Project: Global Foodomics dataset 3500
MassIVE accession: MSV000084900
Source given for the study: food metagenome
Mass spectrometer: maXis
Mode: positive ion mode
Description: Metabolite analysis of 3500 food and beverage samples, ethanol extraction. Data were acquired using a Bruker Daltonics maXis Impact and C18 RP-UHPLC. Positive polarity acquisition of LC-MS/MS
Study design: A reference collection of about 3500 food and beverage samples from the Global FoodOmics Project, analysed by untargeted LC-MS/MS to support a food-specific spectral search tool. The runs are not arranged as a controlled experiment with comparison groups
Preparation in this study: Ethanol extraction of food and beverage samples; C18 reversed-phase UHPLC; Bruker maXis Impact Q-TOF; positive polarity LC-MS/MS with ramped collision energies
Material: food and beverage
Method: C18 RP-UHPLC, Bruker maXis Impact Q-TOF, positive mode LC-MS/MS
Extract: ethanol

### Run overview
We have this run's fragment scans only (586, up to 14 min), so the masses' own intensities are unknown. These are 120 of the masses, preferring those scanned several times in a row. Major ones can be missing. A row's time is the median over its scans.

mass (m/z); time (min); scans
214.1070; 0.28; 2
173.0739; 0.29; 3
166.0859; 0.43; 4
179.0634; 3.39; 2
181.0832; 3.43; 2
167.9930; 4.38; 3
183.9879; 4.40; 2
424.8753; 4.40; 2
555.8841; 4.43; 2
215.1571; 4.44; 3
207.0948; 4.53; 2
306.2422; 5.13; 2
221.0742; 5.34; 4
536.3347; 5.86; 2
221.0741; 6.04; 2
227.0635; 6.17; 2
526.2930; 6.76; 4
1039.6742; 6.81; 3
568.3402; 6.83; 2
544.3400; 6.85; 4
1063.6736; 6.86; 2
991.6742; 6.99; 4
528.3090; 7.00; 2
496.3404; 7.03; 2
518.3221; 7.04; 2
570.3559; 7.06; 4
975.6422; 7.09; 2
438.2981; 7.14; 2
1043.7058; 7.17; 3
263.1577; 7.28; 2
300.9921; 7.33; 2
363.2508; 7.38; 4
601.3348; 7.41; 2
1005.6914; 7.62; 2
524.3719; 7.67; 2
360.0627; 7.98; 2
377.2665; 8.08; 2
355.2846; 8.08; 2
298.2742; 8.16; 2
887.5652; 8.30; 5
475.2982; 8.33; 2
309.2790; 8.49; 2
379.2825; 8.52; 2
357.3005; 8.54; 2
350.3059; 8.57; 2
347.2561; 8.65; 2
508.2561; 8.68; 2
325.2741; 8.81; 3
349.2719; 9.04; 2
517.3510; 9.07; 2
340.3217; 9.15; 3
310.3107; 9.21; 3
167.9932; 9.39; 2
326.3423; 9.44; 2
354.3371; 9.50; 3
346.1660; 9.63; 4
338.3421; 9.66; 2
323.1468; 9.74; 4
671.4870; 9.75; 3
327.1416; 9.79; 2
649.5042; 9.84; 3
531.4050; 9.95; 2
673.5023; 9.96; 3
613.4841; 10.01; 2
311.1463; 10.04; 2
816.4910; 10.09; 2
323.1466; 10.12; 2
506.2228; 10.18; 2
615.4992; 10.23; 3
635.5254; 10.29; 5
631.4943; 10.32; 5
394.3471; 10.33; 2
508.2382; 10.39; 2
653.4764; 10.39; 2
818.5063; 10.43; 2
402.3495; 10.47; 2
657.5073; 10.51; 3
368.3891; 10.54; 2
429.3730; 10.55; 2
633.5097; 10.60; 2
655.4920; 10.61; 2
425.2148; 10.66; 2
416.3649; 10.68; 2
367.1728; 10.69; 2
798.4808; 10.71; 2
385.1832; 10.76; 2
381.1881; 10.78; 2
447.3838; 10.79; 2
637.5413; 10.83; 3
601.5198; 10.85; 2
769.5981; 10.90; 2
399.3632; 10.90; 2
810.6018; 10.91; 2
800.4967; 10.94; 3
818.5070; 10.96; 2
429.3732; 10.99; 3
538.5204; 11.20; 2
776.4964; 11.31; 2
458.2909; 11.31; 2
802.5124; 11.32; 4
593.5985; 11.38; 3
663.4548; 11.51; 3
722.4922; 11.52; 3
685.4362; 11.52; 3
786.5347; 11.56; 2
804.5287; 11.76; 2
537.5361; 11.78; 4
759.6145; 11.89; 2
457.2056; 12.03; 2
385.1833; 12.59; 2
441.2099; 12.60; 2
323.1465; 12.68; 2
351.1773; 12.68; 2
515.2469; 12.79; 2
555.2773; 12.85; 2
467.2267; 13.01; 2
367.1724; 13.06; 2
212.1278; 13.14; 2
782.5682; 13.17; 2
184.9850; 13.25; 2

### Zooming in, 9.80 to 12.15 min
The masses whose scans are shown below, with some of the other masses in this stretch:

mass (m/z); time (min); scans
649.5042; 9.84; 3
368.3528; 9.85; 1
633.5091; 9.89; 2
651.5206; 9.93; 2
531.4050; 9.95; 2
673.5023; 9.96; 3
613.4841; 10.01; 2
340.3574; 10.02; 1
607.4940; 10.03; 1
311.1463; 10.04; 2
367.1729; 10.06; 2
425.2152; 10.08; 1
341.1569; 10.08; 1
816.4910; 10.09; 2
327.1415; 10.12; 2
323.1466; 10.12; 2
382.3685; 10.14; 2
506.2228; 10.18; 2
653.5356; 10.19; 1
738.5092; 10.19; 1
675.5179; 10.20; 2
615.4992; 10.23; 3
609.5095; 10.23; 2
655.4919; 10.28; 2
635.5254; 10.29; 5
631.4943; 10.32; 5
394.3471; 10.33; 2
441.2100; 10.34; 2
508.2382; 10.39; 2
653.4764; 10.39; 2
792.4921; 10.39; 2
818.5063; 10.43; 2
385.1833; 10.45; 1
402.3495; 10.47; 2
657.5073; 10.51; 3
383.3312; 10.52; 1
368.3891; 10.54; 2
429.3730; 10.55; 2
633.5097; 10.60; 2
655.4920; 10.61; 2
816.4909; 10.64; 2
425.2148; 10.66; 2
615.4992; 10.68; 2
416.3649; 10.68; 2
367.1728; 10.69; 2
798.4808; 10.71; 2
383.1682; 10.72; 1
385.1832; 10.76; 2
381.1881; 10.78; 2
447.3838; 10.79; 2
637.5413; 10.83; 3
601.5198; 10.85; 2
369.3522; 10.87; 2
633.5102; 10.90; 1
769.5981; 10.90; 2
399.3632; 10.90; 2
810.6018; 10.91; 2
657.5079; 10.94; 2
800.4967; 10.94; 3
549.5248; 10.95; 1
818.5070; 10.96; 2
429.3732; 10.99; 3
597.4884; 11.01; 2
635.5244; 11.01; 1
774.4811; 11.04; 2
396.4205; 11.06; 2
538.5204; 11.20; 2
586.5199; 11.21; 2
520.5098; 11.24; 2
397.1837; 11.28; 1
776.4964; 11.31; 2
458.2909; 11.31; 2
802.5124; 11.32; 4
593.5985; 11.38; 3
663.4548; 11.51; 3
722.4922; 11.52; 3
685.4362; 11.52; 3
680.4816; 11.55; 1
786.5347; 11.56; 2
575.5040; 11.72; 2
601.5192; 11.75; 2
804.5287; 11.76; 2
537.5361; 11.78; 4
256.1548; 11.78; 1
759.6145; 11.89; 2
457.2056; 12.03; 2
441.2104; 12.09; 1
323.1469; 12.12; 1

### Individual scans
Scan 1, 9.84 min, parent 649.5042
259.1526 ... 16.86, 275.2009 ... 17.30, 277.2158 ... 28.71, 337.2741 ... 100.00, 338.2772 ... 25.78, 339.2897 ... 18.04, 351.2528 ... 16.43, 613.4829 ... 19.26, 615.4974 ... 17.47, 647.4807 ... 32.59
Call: Best ion formula, uncertain: C39H69O7+.
Fragment ions: 613.4829: C39H65O5+ loss of 2 H2O | 351.2528: C21H35O4+ | 339.2897: C21H39O3+ | 337.2741: C21H37O3+ | 277.2158: C18H29O2+ | 275.2009: C18H27O2+ | 259.1526: C13H23O5+

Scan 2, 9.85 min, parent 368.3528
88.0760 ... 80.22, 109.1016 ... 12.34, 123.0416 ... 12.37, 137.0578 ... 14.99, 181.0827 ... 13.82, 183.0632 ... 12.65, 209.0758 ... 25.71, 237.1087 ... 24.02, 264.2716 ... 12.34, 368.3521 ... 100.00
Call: Fragments with one fitting formula: 109.1016 C8H13+, 88.0760 C4H10NO+. Formula: undetermined. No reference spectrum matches.

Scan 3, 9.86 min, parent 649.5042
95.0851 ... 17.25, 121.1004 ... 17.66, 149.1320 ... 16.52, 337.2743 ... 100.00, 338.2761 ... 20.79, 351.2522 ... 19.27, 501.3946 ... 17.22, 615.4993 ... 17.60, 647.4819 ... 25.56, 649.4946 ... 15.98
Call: Best ion formula, uncertain: C39H69O7+.
Fragment ions: 501.3946: C32H53O4+ | 351.2522: C21H35O4+ | 337.2743: C21H37O3+ | 149.1320: C11H17+ | 121.1004: C9H13+ | 95.0851: C7H11+

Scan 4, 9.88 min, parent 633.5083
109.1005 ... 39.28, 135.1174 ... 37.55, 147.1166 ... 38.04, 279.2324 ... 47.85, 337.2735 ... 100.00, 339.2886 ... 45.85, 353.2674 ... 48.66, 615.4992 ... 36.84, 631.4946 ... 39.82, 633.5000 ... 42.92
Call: [M+H]+ of C39H68O6; a weak lead is CCCCCC=CCC=CCCCCCCCC(=O)OCC(COO)OC(=O)CCCCCCCC=CCC=CCCCCC or something close to it.
Fragment ions: 615.4992: C39H67O5+ loss of H2O | 353.2674: C21H37O4+ | 339.2886: C21H39O3+ | 337.2735: C21H37O3+ | 279.2324: C18H31O2+ | 147.1166: C11H15+ | 135.1174: C10H15+ | 109.1005: C8H13+

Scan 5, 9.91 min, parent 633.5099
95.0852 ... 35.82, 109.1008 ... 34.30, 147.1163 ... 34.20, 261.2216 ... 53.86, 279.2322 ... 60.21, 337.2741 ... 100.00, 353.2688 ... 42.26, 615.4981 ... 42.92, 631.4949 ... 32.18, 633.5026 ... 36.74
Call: Composition C39H69O6+; not identified further.
Fragment ions: 633.5026: precursor | 615.4981: C39H67O5+ loss of H2O | 353.2688: C21H37O4+ | 337.2741: C21H37O3+ | 279.2322: C18H31O2+ | 261.2216: C18H29O+ | 147.1163: C11H15+ | 109.1008: C8H13+ | 95.0852: C7H11+

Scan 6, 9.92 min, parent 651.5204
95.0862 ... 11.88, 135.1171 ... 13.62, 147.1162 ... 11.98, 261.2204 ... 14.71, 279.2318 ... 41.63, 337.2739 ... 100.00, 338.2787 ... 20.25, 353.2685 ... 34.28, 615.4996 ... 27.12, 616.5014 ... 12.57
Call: Best ion formula, uncertain: C39H71O7+.
Fragment ions: 353.2685: C21H37O4+ | 337.2739: C21H37O3+ | 279.2318: C18H31O2+ | 261.2204: C18H29O+ | 147.1162: C11H15+ | 135.1171: C10H15+ | 95.0862: C7H11+

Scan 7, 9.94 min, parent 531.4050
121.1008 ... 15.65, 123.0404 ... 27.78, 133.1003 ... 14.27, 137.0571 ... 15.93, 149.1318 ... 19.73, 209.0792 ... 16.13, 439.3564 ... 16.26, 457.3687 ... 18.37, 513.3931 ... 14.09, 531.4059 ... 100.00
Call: Composition C33H55O5+; not identified further.

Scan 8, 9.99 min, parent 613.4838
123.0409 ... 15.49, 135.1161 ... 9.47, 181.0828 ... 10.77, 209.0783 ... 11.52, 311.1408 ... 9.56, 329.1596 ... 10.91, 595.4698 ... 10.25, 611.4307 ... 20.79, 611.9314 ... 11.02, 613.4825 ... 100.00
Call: Best ion formula, uncertain: C39H65O5+.

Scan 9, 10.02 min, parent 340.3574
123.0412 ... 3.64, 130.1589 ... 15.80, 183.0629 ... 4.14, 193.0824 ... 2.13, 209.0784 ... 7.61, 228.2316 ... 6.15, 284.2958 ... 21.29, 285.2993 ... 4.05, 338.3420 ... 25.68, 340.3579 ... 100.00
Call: Ion C22H46NO+, likely [M+H]+ of C22H45NO; structure open.

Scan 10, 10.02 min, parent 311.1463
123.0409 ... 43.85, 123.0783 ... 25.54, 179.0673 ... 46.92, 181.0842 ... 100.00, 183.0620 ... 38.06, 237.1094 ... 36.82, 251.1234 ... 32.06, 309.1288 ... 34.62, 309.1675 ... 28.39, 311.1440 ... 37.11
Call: Best ion formula, uncertain: C14H24NaO6+. This scan alone may not settle the call.

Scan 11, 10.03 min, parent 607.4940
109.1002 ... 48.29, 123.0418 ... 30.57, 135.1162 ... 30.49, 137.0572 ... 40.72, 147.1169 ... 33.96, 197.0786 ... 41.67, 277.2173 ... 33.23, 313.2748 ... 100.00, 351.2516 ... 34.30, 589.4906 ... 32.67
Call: Best ion formula, uncertain: C37H67O6+.

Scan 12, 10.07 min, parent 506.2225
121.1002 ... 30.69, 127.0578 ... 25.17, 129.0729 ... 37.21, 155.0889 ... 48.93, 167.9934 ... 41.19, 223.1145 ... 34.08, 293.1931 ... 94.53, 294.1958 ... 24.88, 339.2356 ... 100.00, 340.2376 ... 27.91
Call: Formula: undetermined. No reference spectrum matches.

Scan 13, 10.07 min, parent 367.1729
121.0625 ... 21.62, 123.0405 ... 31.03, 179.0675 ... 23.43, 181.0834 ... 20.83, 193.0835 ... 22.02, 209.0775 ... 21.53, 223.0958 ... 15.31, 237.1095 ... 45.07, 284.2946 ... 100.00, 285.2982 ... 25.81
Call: Best ion formula, uncertain: C17H28NaO7+. The call may need more than this one scan.
Fragment ions: 237.1095: C11H18NaO4+ | 223.0958: C12H15O4+ | 209.0775: C9H14NaO4+ | 193.0835: C9H14NaO3+ | 181.0834: C8H14NaO3+ | 179.0675: C8H12NaO3+ | 121.0625: C6H10NaO+

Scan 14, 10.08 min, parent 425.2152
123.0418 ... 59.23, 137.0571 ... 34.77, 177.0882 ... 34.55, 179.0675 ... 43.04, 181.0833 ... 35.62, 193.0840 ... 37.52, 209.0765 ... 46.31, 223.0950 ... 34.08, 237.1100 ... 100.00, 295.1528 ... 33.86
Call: Ion C20H34NaO8+, likely [M+Na]+ of C20H34O8; structure open.
Fragment ions: 295.1528: C16H23O5+ | 237.1100: C11H18NaO4+ | 193.0840: C9H14NaO3+ | 181.0833: C8H14NaO3+ | 179.0675: C8H12NaO3+ | 177.0882: C9H14NaO2+ | 137.0571: C6H10NaO2+

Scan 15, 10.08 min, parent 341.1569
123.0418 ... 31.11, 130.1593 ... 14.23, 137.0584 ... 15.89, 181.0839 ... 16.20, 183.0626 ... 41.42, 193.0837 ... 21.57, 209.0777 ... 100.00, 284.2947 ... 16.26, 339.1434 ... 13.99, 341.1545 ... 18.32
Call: Best ion formula, uncertain: C15H26NaO7+. This ion alone may not settle the call.
Fragment ions: 341.1545: precursor | 209.0777: C9H14NaO4+ | 193.0837: C9H14NaO3+ | 183.0626: C7H12NaO4+ | 181.0839: C8H14NaO3+

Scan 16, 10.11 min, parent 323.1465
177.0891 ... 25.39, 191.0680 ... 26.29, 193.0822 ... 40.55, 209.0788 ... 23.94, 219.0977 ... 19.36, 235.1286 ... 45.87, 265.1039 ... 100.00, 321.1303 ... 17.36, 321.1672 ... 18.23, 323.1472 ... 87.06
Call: Ion C15H24NaO6+, likely [M+Na]+ of C15H24O6; structure open.
Fragment ions: 323.1472: precursor | 265.1039: C12H18NaO5+ loss of C3H6O | 209.0788: C9H14NaO4+ | 193.0822: C9H14NaO3+ | 191.0680: C9H12NaO3+ | 177.0891: C9H14NaO2+

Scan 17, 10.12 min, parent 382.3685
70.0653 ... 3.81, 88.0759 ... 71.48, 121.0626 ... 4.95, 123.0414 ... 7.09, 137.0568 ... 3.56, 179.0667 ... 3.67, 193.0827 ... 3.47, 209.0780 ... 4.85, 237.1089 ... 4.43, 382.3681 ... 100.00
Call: Best ion formula, uncertain: C24H48NO2+. This scan alone may not settle the call.
Fragment ions: 382.3681: precursor | 88.0759: C4H10NO+ | 70.0653: C4H8N+

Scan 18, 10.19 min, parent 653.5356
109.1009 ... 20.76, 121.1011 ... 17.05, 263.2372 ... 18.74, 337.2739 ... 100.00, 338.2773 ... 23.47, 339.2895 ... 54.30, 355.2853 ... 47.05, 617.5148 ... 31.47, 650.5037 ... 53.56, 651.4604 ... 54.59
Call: Ion C39H73O7+, likely [M+H]+ of C39H72O7; structure open.
Fragment ions: 617.5148: C39H69O5+ loss of 2 H2O | 339.2895: C21H39O3+ | 337.2739: C21H37O3+ | 263.2372: C18H31O+ | 121.1011: C9H13+ | 109.1009: C8H13+

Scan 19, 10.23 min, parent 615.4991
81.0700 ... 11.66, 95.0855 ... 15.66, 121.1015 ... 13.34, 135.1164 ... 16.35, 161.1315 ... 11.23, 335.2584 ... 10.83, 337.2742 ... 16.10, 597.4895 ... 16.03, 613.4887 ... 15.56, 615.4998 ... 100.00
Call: Ion C39H67O5+, likely [M+H]+ of C39H66O5; structure open.
Fragment ions: 615.4998: precursor | 337.2742: C21H37O3+ | 335.2584: C21H35O3+ | 161.1315: C12H17+ | 135.1164: C10H15+ | 121.1015: C9H13+ | 95.0855: C7H11+ | 81.0700: C6H9+

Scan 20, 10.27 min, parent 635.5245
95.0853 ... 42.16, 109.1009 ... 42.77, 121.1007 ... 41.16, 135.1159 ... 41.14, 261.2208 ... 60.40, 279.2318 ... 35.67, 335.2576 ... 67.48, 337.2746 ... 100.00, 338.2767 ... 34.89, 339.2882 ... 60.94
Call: Best ion formula, uncertain: C39H71O6+.
Fragment ions: 339.2882: C21H39O3+ | 335.2576: C21H35O3+ | 279.2318: C18H31O2+ | 261.2208: C18H29O+ | 135.1159: C10H15+ | 121.1007: C9H13+ | 109.1009: C8H13+ | 95.0853: C7H11+

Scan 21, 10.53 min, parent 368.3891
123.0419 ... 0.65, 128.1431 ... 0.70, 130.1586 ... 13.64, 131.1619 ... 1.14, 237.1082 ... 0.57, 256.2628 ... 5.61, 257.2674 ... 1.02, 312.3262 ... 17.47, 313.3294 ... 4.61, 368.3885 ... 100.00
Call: Ion C24H50NO+, likely [M+H]+ of C24H49NO; structure open.
Fragment ions: 368.3885: precursor | 312.3262: C20H42NO+ loss of C4H8 | 256.2628: C16H34NO+ | 130.1586: C8H20N+
Candidates for C24H49NO [M+H]+, with the chance of each: N,N-dibutylhexadecanamide, CCCCCCCCCCCCCCCC(=O)N(CCCC)CCCC (29%) | CCCCCCCCCCCCCCCC(=O)N(CC(C)C)CC(C)C (in silico) (10%) | something else (61%)

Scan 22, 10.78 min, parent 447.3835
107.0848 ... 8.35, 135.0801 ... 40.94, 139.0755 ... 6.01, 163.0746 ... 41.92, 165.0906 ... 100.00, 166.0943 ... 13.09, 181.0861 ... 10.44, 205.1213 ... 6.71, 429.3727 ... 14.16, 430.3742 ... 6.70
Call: Composition C29H51O3+; not identified further.
Fragment ions: 429.3727: C29H49O2+ loss of H2O | 205.1213: C13H17O2+ | 181.0861: C10H13O3+ | 165.0906: C10H13O2+ | 163.0746: C10H11O2+ | 139.0755: C8H11O2+ | 135.0801: C9H11O+ | 107.0848: C8H11+

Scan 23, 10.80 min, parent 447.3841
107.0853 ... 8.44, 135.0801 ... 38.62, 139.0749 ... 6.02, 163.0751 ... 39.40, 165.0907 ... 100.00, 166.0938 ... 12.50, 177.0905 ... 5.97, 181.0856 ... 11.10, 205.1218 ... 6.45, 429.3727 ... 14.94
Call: Composition C29H51O3+; not identified further.
Fragment ions: 429.3727: C29H49O2+ loss of H2O | 205.1218: C13H17O2+ | 181.0856: C10H13O3+ | 177.0905: C11H13O2+ | 165.0907: C10H13O2+ | 163.0751: C10H11O2+ | 139.0749: C8H11O2+ | 135.0801: C9H11O+ | 107.0853: C8H11+

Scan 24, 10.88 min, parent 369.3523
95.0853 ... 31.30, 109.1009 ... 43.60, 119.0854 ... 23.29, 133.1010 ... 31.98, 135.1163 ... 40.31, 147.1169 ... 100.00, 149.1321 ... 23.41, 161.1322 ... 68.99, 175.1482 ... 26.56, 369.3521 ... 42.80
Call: Composition C27H45+; not identified further.
Fragment ions: 369.3521: precursor | 175.1482: C13H19+ | 161.1322: C12H17+ | 149.1321: C11H17+ | 147.1169: C11H15+ | 135.1163: C10H15+ | 133.1010: C10H13+ | 119.0854: C9H11+ | 109.1009: C8H13+ | 95.0853: C7H11+

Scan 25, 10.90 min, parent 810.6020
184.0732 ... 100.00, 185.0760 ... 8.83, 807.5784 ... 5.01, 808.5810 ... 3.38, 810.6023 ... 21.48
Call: [M+H]+ of PC 38:4, C46H84NO8P (rule-based lipid annotation).
Fragment ions: 810.6023: precursor | 184.0732: C5H15NO4P+

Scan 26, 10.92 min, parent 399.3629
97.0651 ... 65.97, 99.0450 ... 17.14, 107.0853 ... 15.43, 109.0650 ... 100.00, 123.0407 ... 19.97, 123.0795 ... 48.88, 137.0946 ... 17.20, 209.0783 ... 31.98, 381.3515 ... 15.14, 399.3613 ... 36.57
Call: Composition C28H47O+; not identified further. Likely class: Steroids and steroid derivatives.
Fragment ions: 399.3613: precursor | 381.3515: C28H45+ loss of H2O | 123.0795: C8H11O+ | 109.0650: C7H9O+ | 107.0853: C8H11+ | 97.0651: C6H9O+
Candidates for C28H46O [M+H]+, with the chance of each: CCC(C)CCCC(C)C1CCC2C3CCC4=CC(=O)CCC4(C)C3CCC12C (23%) | campest-4-en-3-one, CC(C)C(C)CCC(C)C1CCC2C3CCC4=CC(=O)CCC4(C)C3CCC12C (11%) | Dihydrotachysterol, CC1CCC(O)CC1=CC=C1CCCC2(C)C1CCC2C(C)C=CC(C)C(C)C (4%) | CCC(CCCC(C)C)C1CCC2C3CCC4=CC(=O)CCC4(C)C3CCC12C (4%) | CC(C)CCCC(C)C1CCC2C3C(C)CC4=CC(=O)CCC4(C)C3CCC12C (3%) | something else (55%)

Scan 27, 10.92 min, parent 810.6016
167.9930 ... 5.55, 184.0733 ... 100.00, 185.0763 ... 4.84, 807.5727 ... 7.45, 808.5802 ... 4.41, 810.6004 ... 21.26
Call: Level 3: PC 38:4 | C46H84NO8P | [M+H]+.
Fragment ions: 810.6004: precursor | 184.0733: C5H15NO4P+

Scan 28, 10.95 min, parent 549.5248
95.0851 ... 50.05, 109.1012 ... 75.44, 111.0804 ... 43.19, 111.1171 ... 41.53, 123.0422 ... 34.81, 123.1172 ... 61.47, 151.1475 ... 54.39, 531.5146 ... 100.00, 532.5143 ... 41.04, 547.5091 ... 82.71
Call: Formula only (level 4): ion C36H69O3+; adduct uncertain.
Fragment ions: 531.5146: C36H67O2+ loss of H2O | 151.1475: C11H19+ | 123.1172: C9H15+ | 111.1171: C8H15+ | 111.0804: C7H11O+ | 109.1012: C8H13+ | 95.0851: C7H11+

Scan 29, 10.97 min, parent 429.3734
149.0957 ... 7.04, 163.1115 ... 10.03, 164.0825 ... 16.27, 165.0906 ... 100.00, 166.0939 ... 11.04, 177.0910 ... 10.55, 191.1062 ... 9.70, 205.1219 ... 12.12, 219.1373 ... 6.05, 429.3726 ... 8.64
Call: Composition C29H49O2+; not identified further. Likely class: Prenol lipids.
Fragment ions: 429.3726: precursor | 219.1373: C14H19O2+ | 205.1219: C13H17O2+ | 191.1062: C12H15O2+ | 177.0910: C11H13O2+ | 165.0906: C10H13O2+ | 164.0825: C10H12O2+• | 163.1115: C11H15O+ | 149.0957: C10H13O+

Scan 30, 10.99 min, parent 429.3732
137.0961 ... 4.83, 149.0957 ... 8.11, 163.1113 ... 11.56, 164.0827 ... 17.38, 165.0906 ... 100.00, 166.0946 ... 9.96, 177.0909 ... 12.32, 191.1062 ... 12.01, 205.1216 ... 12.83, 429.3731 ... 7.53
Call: Ion C29H49O2+, likely [M+H]+ of C29H48O2; structure open.
Fragment ions: 429.3731: precursor | 205.1216: C13H17O2+ | 191.1062: C12H15O2+ | 177.0909: C11H13O2+ | 165.0906: C10H13O2+ | 164.0827: C10H12O2+• | 163.1113: C11H15O+ | 149.0957: C10H13O+ | 137.0961: C9H13O+

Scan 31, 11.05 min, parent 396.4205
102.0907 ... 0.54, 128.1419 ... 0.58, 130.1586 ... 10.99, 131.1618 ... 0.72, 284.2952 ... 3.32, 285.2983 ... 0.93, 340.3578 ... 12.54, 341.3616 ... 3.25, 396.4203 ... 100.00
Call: Ion C26H54NO+, likely [M+H]+ of C26H53NO; structure open. Likely class: Fatty Acyls.
Fragment ions: 396.4203: precursor | 340.3578: C22H46NO+ loss of C4H8 | 284.2952: C18H38NO+ | 130.1586: C8H20N+ | 102.0907: C5H12NO+
Candidates for C26H53NO [M+H]+, with the chance of each: N,N-dibutyloctadecanamide, CCCCCCCCCCCCCCCCCC(=O)N(CCCC)CCCC (24%) | N,N-bis(2-methylpropyl)octadecanamide, CCCCCCCCCCCCCCCCCC(=O)N(CC(C)C)CC(C)C (21%) | N,N-di(butan-2-yl)octadecanamide, CCCCCCCCCCCCCCCCCC(=O)N(C(C)CC)C(C)CC (4%) | something else (51%)

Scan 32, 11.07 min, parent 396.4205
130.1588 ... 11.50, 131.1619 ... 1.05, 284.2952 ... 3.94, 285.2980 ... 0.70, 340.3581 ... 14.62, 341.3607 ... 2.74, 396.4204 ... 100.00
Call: Ion C26H54NO+, likely [M+H]+ of C26H53NO; structure open.
Fragment ions: 396.4204: precursor | 340.3581: C22H46NO+ loss of C4H8 | 284.2952: C18H38NO+ | 130.1588: C8H20N+
Candidates for C26H53NO [M+H]+, with the chance of each: N,N-dibutyloctadecanamide, CCCCCCCCCCCCCCCCCC(=O)N(CCCC)CCCC (24%) | N,N-bis(2-methylpropyl)octadecanamide, CCCCCCCCCCCCCCCCCC(=O)N(CC(C)C)CC(C)C (21%) | N,N-di(butan-2-yl)octadecanamide, CCCCCCCCCCCCCCCCCC(=O)N(C(C)CC)C(C)CC (4%) | something else (51%)

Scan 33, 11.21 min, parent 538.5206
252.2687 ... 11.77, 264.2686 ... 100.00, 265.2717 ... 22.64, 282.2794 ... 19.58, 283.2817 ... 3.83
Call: Level 3: Cer 18:1;O2/16:0 | C34H67NO3 | [M+H]+. Double-bond positions are not determined.
Fragment ions: 282.2794: C18H36NO+ | 264.2686: C18H34N+ | 252.2687: C17H34N+

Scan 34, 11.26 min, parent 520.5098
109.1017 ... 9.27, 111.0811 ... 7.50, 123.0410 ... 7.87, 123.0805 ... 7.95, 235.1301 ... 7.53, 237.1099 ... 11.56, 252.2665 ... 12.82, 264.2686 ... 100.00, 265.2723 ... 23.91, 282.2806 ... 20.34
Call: Appears at about the same time as scan 33, and together they fit one molecule, C34H67NO3, as [M+H]+ there and [M+H-H2O]+ here. The fragments point to ceramide: Cer 18:1;O2/16:0, C34H67NO3, [M+H-H2O]+.
Fragment ions: 264.2686: C18H34N+ | 123.0805: C8H11O+ | 111.0811: C7H11O+ | 109.1017: C8H13+

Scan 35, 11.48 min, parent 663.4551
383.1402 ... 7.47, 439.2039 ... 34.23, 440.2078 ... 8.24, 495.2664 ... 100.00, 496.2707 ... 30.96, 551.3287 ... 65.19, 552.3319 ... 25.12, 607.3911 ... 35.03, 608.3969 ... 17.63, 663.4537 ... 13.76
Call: Level 2: Tris(2,4-di-tert-butylphenyl)phosphate | C42H63O4P | [M+H]+ | CC(C)(C)c1ccc(OP(=O)(Oc2ccc(C(C)(C)C)cc2C(C)(C)C)Oc2ccc(C(C)(C)C)cc2C(C)(C)C)c(C(C)(C)C)c1.
Fragment ions: 663.4537: precursor | 608.3969: C38H57O4P+• | 607.3911: C38H56O4P+ loss of C4H8 | 551.3287: C34H48O4P+ | 495.2664: C30H40O4P+ | 439.2039: C26H32O4P+ | 383.1402: C22H24O4P+

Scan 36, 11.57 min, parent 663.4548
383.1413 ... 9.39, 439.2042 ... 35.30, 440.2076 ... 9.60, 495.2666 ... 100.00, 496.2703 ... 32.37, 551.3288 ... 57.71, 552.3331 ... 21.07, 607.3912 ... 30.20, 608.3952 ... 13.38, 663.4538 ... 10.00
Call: C42H63O4P, seen as [M+H]+. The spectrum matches Tris(2,4-di-tert-butylphenyl)phosphate, CC(C)(C)c1cc(C(C)(C)C)ccc1OP(=O)(Oc1ccc(C(C)(C)C)cc1C(C)(C)C)Oc1ccc(C(C)(C)C)cc1C(C)(C)C (MSI level 2).
Fragment ions: 663.4538: precursor | 607.3912: C38H56O4P+ loss of C4H8 | 551.3288: C34H48O4P+ | 495.2666: C30H40O4P+ | 383.1413: C22H24O4P+

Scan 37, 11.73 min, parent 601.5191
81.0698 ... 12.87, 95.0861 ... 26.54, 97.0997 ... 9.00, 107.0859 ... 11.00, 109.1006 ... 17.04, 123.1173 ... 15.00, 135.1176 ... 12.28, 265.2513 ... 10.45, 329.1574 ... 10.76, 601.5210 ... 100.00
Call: Ion C39H69O4+, likely [M+H-H2O]+ of C39H70O5; structure open.

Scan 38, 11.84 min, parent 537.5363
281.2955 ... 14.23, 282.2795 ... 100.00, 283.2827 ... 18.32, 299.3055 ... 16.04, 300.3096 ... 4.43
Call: [M+H]+ of C34H68N2O2; a weak lead is N-[2-(hexadecanoylamino)ethyl]hexadecanamide, CCCCCCCCCCCCCCCC(=O)NCCNC(=O)CCCCCCCCCCCCCCC or something close to it. Likely class: Fatty Acyls.
Fragment ions: 299.3055: C18H39N2O+ | 282.2795: C18H36NO+ | 281.2955: C18H37N2+

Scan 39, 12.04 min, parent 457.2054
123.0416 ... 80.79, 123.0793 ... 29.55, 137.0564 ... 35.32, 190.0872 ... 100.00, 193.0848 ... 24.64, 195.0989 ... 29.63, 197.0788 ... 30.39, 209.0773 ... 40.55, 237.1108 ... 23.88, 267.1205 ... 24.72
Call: Ion C20H34NaO10+, likely [M+Na]+ of C20H34O10; structure open. This scan alone may not settle the call.
Fragment ions: 267.1205: C12H20NaO5+ | 237.1108: C13H17O4+ | 209.0773: C9H14NaO4+ | 197.0788: C8H14NaO4+ | 195.0989: C9H16NaO3+ | 193.0848: C11H13O3+ | 137.0564: C6H10NaO2+ | 123.0793: C8H11O+

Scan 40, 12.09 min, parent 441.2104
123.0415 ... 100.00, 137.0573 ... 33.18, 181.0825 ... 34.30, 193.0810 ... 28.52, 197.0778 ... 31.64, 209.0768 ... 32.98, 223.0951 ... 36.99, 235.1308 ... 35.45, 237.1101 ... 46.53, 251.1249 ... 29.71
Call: Formula: undetermined. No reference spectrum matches.

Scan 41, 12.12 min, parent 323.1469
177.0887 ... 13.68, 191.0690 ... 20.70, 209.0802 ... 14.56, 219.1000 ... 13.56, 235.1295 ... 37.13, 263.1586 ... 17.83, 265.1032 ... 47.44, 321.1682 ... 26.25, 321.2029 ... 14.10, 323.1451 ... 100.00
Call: Composition C15H24NaO6+; not identified further. This scan alone may not settle the call.

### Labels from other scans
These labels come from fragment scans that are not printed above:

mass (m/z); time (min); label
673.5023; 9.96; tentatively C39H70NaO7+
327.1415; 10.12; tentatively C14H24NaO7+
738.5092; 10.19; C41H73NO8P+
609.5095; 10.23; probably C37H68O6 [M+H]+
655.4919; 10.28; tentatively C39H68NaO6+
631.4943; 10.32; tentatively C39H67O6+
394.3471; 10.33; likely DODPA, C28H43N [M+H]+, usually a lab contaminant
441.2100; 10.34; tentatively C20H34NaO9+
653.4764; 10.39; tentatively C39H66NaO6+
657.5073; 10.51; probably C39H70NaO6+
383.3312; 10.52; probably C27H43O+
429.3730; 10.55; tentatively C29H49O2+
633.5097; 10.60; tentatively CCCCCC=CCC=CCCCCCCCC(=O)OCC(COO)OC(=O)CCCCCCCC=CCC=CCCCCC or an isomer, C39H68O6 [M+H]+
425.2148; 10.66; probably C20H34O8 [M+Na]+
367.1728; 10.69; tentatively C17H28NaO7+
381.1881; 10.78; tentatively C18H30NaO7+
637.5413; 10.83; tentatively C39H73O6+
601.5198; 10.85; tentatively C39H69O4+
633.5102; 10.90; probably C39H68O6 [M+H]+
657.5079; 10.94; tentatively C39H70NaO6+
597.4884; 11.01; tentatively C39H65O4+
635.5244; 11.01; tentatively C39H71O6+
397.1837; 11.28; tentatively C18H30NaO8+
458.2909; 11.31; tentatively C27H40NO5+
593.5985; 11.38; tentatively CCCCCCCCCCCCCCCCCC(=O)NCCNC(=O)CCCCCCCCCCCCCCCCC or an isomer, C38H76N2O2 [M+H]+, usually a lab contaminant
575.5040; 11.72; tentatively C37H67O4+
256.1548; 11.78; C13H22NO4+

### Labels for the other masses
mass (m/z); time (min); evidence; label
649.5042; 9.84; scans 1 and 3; tentatively C39H69O7+
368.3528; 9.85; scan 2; unlabelled
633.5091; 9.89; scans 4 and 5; tentatively CCCCCC=CCC=CCCCCCCCC(=O)OCC(COO)OC(=O)CCCCCCCC=CCC=CCCCCC or an isomer, C39H68O6 [M+H]+
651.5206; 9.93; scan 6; tentatively C39H71O7+
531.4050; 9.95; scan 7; probably C33H55O5+
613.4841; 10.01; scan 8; tentatively C39H65O5+
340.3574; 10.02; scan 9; probably C22H45NO [M+H]+
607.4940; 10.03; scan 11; tentatively C37H67O6+
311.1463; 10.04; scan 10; tentatively C14H24NaO6+
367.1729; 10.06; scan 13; tentatively C17H28NaO7+
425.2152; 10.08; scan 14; probably C20H34O8 [M+Na]+
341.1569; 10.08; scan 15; tentatively C15H26NaO7+
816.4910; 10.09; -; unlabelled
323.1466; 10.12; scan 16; probably C15H24O6 [M+Na]+
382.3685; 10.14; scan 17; tentatively C24H48NO2+
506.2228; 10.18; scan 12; unlabelled
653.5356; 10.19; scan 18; probably C39H72O7 [M+H]+
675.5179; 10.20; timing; probably [M+Na]+ of the molecule that gives 653.5356 (C39H72O7)
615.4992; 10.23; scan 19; probably C39H66O5 [M+H]+
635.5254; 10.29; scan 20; tentatively C39H71O6+
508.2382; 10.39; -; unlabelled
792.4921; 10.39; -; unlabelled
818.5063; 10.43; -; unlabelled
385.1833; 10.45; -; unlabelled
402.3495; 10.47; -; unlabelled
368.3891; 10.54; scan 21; probably C24H49NO [M+H]+
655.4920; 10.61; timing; probably [M+Na]+ of the molecule that gives 633.5097 (C39H68O6)
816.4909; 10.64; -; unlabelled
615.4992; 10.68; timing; probably [M+H-H2O]+ of the molecule that gives 633.5097 (C39H68O6)
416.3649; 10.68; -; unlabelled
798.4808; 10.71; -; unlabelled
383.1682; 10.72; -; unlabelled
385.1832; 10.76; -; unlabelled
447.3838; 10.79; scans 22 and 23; C29H51O3+
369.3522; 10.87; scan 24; C27H45+
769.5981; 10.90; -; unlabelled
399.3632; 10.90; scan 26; C28H47O+
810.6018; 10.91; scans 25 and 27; PC 38:4, C46H84NO8P [M+H]+
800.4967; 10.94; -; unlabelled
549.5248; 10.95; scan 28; C36H69O3+
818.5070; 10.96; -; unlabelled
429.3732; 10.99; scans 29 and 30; probably C29H48O2 [M+H]+
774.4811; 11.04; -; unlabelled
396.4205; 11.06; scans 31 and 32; probably C26H53NO [M+H]+
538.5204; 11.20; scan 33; Cer 18:1;O2/16:0, C34H67NO3 [M+H]+
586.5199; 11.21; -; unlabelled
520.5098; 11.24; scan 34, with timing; probably [M+H-H2O]+ of the molecule that gives 538.5204 (Cer 18:1;O2/16:0)
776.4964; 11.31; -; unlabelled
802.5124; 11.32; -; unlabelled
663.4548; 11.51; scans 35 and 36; putatively Tris(2,4-di-tert-butylphenyl)phosphate, C42H63O4P [M+H]+, usually a lab contaminant
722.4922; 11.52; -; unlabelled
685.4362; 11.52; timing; probably [M+Na]+ of the molecule that gives 663.4548 (putatively Tris(2,4-di-tert-butylphenyl)phosphate), usually a lab contaminant
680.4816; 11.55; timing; probably [M+NH4]+ of the molecule that gives 663.4548 (putatively Tris(2,4-di-tert-butylphenyl)phosphate), usually a lab contaminant
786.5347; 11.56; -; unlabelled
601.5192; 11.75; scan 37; probably C39H70O5 [M+H-H2O]+
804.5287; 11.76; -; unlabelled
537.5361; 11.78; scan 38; tentatively N-[2-(hexadecanoylamino)ethyl]hexadecanamide or an isomer, C34H68N2O2 [M+H]+, usually a lab contaminant
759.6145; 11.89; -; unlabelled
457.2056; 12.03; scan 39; probably C20H34O10 [M+Na]+
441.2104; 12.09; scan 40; unlabelled
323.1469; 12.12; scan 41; probably C15H24NaO6+

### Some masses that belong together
- At 10.19 min, 2 masses probably come from one molecule, C39H72O7: 653.5356 [M+H]+ and 675.5179 [M+Na]+.
- At 10.60 min, 3 masses probably come from one molecule, tentatively CCCCCC=CCC=CCCCCCCCC(=O)OCC(COO)OC(=O)CCCCCCCC=CCC=CCCCCC or an isomer (C39H68O6): 633.5097 [M+H]+, 655.4920 [M+Na]+ and 615.4992 [M+H-H2O]+.
- At 11.20 min, 2 masses probably come from one molecule, Cer 18:1;O2/16:0 (C34H67NO3): 538.5204 [M+H]+ and 520.5098 [M+H-H2O]+.
- At 11.51 min, 3 masses probably come from one molecule, putatively Tris(2,4-di-tert-butylphenyl)phosphate (C42H63O4P), usually a lab contaminant: 663.4548 [M+H]+, 685.4362 [M+Na]+ and 680.4816 [M+NH4]+.